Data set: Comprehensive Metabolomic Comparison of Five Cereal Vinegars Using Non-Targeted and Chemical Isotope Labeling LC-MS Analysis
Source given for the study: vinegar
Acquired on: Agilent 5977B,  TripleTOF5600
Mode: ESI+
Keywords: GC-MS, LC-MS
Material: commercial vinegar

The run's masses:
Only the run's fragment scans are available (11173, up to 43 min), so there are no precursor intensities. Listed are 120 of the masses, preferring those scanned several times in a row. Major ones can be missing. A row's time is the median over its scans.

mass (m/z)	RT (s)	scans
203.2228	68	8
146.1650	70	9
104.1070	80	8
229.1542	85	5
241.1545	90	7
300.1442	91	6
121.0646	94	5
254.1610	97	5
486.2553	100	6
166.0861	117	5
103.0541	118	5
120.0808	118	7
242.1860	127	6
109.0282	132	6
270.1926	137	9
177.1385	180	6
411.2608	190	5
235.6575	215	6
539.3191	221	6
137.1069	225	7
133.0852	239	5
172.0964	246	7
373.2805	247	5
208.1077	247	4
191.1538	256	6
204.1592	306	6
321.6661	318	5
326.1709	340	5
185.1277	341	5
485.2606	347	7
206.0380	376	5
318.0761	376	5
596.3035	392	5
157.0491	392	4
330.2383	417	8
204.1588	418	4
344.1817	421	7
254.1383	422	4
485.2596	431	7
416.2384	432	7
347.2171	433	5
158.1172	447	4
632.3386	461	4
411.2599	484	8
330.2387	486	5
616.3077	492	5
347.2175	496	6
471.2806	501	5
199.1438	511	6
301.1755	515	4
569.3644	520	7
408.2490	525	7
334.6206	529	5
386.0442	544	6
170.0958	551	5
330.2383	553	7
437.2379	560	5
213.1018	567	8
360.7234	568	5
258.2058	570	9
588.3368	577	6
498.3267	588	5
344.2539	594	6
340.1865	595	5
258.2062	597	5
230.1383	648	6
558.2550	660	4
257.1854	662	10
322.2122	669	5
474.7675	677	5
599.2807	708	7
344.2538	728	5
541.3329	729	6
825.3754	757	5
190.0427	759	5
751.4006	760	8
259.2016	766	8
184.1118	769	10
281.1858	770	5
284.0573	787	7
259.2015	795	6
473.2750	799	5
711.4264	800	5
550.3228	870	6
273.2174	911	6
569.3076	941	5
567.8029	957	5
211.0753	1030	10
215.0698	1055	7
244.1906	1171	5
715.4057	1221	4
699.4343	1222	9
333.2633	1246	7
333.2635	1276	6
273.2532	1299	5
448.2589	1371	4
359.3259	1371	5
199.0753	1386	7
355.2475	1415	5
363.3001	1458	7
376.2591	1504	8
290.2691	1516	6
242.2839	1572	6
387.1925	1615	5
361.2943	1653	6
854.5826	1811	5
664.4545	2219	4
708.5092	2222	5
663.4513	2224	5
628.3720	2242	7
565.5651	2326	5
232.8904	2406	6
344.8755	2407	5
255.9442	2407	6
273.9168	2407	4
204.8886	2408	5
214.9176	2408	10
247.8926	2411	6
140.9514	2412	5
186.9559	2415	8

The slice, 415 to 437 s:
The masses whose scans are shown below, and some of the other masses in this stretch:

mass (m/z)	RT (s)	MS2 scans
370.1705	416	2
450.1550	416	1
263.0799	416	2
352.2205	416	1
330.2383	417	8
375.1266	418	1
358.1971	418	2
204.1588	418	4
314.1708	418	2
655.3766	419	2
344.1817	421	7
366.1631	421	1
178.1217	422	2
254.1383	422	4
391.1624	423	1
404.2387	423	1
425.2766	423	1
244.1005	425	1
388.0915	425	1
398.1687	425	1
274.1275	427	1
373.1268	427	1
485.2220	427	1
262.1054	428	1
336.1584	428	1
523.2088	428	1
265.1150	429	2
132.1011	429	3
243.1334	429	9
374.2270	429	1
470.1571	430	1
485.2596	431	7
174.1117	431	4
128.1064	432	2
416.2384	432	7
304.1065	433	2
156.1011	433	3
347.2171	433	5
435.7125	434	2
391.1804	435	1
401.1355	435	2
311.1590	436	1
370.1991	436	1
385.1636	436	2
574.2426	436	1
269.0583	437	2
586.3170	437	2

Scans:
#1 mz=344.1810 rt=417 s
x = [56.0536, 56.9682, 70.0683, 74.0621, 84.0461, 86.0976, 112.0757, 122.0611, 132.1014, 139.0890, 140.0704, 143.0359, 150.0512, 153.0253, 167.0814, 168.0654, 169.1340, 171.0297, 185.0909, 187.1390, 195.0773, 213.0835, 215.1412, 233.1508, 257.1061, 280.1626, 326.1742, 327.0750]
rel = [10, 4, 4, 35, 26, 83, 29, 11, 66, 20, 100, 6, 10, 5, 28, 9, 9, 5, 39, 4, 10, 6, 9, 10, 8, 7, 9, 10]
Ion formula C15H26N3O6+; adduct and structure open.
Peak formulas, by exact mass: 233.1508 C10H21N2O4+ | 195.0773 C9H11N2O3+ | 185.0909 C8H13N2O3+ | 171.0297 C7H7O5+ | 169.1340 C9H17N2O+ | 168.0654 C8H10NO3+ | 167.0814 C8H11N2O2+ | 150.0512 C3H8N3O4+ | 140.0704 C7H10NO2+ | 132.1014 C6H14NO2+ | 122.0611 C7H8NO+ | 112.0757 C6H10NO+ | 86.0976 C5H12N+

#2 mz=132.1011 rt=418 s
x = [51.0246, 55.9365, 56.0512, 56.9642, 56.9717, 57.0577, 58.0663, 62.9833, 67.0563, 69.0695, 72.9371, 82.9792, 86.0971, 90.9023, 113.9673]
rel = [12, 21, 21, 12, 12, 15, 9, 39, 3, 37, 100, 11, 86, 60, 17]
Ion formula C6H14NO2+; adduct and structure open. Some main peaks are unassigned, so the spectrum may be mixed.

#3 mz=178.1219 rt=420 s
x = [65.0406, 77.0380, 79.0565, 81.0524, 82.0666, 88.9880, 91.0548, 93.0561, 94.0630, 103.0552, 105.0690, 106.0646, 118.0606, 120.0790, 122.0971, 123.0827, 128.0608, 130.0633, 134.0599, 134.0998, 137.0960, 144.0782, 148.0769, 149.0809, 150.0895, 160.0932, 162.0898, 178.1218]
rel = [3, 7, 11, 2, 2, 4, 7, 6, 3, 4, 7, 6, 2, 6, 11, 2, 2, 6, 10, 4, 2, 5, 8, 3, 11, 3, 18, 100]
Ion formula C11H16NO+; adduct and structure open. A better scan would help confirm this.

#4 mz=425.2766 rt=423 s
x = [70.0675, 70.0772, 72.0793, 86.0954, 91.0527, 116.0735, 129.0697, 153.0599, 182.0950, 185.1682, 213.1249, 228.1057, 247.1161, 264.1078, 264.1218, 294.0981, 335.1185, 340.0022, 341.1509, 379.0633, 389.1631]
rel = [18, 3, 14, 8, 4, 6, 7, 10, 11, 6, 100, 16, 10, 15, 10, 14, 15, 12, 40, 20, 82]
Fragments with one fitting formula: 129.0697 C10H9+, 86.0954 C5H12N+.

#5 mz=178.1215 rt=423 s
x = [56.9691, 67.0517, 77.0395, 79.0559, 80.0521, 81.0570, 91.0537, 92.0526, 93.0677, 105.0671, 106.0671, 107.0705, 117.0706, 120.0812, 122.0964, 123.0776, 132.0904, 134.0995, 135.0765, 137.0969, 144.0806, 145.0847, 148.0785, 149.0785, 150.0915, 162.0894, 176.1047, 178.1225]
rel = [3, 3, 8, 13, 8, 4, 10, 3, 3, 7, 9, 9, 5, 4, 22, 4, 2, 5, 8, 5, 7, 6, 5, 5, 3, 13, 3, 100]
Ion C11H16NO+, likely [M+H]+ of C11H15NO; structure open.

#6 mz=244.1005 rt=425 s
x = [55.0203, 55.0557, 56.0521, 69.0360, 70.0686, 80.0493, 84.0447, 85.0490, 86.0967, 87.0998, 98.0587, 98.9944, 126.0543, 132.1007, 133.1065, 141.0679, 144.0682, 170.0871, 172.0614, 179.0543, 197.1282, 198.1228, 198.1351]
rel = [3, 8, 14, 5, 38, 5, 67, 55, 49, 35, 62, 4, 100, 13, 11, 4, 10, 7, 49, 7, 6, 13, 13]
Fragments with one fitting formula: 86.0967 C5H12N+, 84.0447 C4H6NO+. Possible markers: 86.0967 (leucine or isoleucine immonium), 84.0447 (glutamate or glutamine fragment).

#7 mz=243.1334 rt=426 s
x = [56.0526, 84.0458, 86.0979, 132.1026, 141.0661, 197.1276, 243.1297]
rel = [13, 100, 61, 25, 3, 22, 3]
Best ion formula, uncertain: C11H19N2O4+. Possibly formed in the source.

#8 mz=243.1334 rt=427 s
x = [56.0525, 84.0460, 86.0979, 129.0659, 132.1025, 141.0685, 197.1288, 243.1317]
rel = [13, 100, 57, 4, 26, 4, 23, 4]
Best ion formula, uncertain: C11H19N2O4+. Possibly formed in the source. Some main peaks are unassigned, so the spectrum may be mixed.

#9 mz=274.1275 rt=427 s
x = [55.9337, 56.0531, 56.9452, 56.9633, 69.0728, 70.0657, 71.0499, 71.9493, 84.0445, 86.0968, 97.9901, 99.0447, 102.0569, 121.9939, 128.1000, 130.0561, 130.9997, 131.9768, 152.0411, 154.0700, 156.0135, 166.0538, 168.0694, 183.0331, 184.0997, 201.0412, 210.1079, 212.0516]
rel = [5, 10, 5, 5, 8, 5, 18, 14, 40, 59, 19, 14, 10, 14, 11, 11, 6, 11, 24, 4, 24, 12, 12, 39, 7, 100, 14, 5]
Mass differences fit C8H13NO5 to 71.0499. Fragments with one fitting formula: 99.0447 C5H7O2+, 86.0968 C5H12N+, 84.0445 C4H6NO+, 71.0499 C4H7O+, 70.0657 C4H8N+. Possible markers: 86.0968 (leucine or isoleucine immonium), 84.0445 (glutamate or glutamine fragment).

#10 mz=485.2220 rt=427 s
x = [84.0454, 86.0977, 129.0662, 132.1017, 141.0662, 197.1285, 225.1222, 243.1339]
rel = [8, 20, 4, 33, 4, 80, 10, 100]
Fragments with one fitting formula: 86.0977 C5H12N+, 84.0454 C4H6NO+. Possible markers: 86.0977 (leucine or isoleucine immonium).

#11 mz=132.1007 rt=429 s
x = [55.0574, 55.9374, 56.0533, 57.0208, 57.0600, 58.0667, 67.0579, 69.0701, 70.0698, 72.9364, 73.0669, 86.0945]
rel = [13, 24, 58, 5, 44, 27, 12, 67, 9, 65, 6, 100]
Best ion formula, uncertain: C6H14NO2+. A better scan would help confirm this. Some main peaks are unassigned, so the spectrum may be mixed.

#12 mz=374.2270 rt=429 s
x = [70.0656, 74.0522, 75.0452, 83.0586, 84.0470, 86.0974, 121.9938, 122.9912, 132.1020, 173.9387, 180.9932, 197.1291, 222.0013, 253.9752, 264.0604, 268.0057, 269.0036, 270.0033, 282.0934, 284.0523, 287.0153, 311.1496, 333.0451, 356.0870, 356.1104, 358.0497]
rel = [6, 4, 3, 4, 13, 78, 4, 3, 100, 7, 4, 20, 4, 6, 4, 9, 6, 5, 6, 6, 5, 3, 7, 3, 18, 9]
Ion C17H32N3O6+, likely [M+H]+ of C17H31N3O6; structure open.
Structure candidates for C17H31N3O6 [M+H]+, most likely first: Ile-Glu-Ile, CCC(C)C(N)C(=O)NC(CCC(=O)O)C(=O)NC(C(=O)O)C(C)CC (9%) | Glu-Ile-Leu, CCC(C)C(NC(=O)C(N)CCC(=O)O)C(=O)NC(CC(C)C)C(=O)O (6%) | Leu-Glu-Leu, CC(C)CC(N)C(=O)NC(CCC(=O)O)C(=O)NC(CC(C)C)C(=O)O (5%) | something else (80%)
Peak formulas, by exact mass: 197.1291 C10H17N2O2+ | 132.1020 C6H14NO2+ | 86.0974 C5H12N+ | 70.0656 C4H8N+

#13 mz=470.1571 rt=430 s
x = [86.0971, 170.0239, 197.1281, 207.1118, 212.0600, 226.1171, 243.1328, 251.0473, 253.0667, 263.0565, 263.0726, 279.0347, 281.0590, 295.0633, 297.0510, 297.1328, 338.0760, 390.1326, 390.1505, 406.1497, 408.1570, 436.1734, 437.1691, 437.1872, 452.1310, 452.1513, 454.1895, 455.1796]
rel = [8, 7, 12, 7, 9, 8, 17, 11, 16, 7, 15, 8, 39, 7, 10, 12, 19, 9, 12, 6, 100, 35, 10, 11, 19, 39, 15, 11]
Mass differences fit H2S to 436.1734. Fragments with one fitting formula: 86.0971 C5H12N+.

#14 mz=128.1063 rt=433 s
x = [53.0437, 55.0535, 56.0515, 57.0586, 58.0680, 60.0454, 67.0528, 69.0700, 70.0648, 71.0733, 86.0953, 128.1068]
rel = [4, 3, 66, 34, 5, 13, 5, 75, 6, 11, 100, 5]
Ion formula C7H14NO+; adduct and structure open. Possibly formed in the source.

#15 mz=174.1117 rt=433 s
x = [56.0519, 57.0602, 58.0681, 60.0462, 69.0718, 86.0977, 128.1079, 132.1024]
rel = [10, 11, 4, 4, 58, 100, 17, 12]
Tentatively N-Acetyl-allo-isoleucine, CCC(C)C(NC(C)=O)C(=O)O or a related isomer (C8H15NO3, [M+H]+). Likely class: Carboxylic acids and derivatives.
Peak formulas, by exact mass: 132.1024 C6H14NO2+ | 128.1079 C7H14NO+ | 86.0977 C5H12N+

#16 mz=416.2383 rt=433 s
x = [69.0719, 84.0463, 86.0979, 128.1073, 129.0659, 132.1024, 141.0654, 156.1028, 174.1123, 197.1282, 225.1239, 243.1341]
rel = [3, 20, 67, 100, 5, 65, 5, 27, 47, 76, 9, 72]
Ion C19H34N3O7+, likely [M+H]+ of C19H33N3O7; structure open.
Peak formulas, by exact mass: 243.1341 C11H19N2O4+ | 225.1239 C11H17N2O3+ | 197.1282 C10H17N2O2+ | 174.1123 C8H16NO3+ | 156.1028 C8H14NO2+ | 141.0654 C6H9N2O2+ | 132.1024 C6H14NO2+ | 129.0659 C5H9N2O2+ | 128.1073 C7H14NO+

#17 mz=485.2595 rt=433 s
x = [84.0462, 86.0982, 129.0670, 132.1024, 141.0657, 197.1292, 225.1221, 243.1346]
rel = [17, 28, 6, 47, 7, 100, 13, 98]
Best ion formula, uncertain: C22H37N4O8+. Likely class: Carboxylic acids and derivatives.
Peak formulas, by exact mass: 243.1346 C11H19N2O4+ | 225.1221 C11H17N2O3+ | 197.1292 C10H17N2O2+ | 141.0657 C6H9N2O2+ | 132.1024 C6H14NO2+ | 129.0670 C5H9N2O2+

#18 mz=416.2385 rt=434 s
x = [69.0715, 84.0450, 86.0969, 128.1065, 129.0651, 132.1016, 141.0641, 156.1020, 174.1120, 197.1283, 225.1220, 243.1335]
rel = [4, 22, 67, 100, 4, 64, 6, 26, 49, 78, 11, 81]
Ion C19H34N3O7+, likely [M+H]+ of C19H33N3O7; structure open.
Peak formulas, by exact mass: 243.1335 C11H19N2O4+ | 225.1220 C11H17N2O3+ | 197.1283 C10H17N2O2+ | 174.1120 C8H16NO3+ | 156.1020 C8H14NO2+ | 132.1016 C6H14NO2+ | 129.0651 C5H9N2O2+ | 128.1065 C7H14NO+ | 86.0969 C5H12N+ | 84.0450 C4H6NO+

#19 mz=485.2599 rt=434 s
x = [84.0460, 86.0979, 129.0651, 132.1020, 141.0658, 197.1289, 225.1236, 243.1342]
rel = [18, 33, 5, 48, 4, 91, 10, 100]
Best ion formula, uncertain: C22H37N4O8+.
Peak formulas, by exact mass: 243.1342 C11H19N2O4+ | 225.1236 C11H17N2O3+ | 197.1289 C10H17N2O2+ | 141.0658 C6H9N2O2+ | 132.1020 C6H14NO2+ | 129.0651 C5H9N2O2+

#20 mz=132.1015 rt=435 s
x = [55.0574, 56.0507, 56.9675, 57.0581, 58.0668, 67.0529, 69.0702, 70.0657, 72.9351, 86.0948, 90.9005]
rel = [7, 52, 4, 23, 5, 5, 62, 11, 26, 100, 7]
Best ion formula, uncertain: C6H14NO2+. This spectrum alone may not be enough to confirm it.
Structure candidates for C6H13NO2 [M+H]+, most likely first: Isoleucine, CCC(C)C(N)C(=O)O (41%) | something else (59%)
Peak formulas, by exact mass: 70.0657 C4H8N+ | 69.0702 C5H9+ | 56.0507 C3H6N+

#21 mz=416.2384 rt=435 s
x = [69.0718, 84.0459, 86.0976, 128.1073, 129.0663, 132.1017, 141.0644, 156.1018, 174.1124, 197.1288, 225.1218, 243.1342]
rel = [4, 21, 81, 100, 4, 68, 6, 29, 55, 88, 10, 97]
Ion C19H34N3O7+, likely [M+H]+ of C19H33N3O7; structure open.
Peak formulas, by exact mass: 243.1342 C11H19N2O4+ | 197.1288 C10H17N2O2+ | 174.1124 C8H16NO3+ | 156.1018 C8H14NO2+ | 132.1017 C6H14NO2+ | 128.1073 C7H14NO+ | 86.0976 C5H12N+

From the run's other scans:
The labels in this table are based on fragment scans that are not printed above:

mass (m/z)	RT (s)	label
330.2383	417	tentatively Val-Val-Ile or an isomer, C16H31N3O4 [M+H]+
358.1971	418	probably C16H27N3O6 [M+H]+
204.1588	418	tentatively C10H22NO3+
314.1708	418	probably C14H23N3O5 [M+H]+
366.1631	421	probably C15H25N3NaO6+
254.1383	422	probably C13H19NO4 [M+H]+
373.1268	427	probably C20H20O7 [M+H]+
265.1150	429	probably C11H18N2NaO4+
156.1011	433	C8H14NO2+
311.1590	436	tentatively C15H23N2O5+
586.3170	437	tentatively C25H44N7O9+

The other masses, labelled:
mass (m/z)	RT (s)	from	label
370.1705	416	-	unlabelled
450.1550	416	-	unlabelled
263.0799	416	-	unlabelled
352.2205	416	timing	probably [M+Na]+ of the molecule that gives 330.2383 (tentatively Val-Val-Ile or an isomer)
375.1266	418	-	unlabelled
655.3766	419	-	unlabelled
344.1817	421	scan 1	C15H26N3O6+
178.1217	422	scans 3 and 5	probably C11H15NO [M+H]+
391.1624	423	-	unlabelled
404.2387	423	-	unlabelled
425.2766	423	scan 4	unlabelled
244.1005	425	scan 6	unlabelled
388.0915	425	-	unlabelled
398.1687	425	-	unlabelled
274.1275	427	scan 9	unlabelled
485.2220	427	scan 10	unlabelled
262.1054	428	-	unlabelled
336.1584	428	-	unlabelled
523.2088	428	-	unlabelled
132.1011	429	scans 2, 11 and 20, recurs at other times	probably C6H14NO2+ (the spectrum may be mixed) (perhaps background, or a peak's tail)
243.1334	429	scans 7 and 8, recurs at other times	tentatively C11H19N2O4+ (perhaps background, or a peak's tail)
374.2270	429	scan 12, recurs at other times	probably C17H31N3O6 [M+H]+ (perhaps background, or a peak's tail)
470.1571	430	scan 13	unlabelled
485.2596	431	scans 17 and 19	tentatively C22H37N4O8+
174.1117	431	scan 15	tentatively N-Acetyl-allo-isoleucine or an isomer, C8H15NO3 [M+H]+
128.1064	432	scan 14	probably C7H14NO+
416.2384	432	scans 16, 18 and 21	probably C19H33N3O7 [M+H]+
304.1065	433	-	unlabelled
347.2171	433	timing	probably [2M+H]+ of the molecule that gives 174.1117 (tentatively N-Acetyl-allo-isoleucine or an isomer)
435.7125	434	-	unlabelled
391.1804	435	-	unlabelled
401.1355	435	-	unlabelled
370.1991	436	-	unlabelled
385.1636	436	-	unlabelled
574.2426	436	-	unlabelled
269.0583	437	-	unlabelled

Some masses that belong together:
- At 417 s, 2 masses probably come from one molecule, tentatively Val-Val-Ile or an isomer (C16H31N3O4): 330.2383 [M+H]+ and 352.2205 [M+Na]+.
- At 431 s, 2 masses probably come from one molecule, tentatively N-Acetyl-allo-isoleucine or an isomer (C8H15NO3): 174.1117 [M+H]+ and 347.2171 [2M+H]+.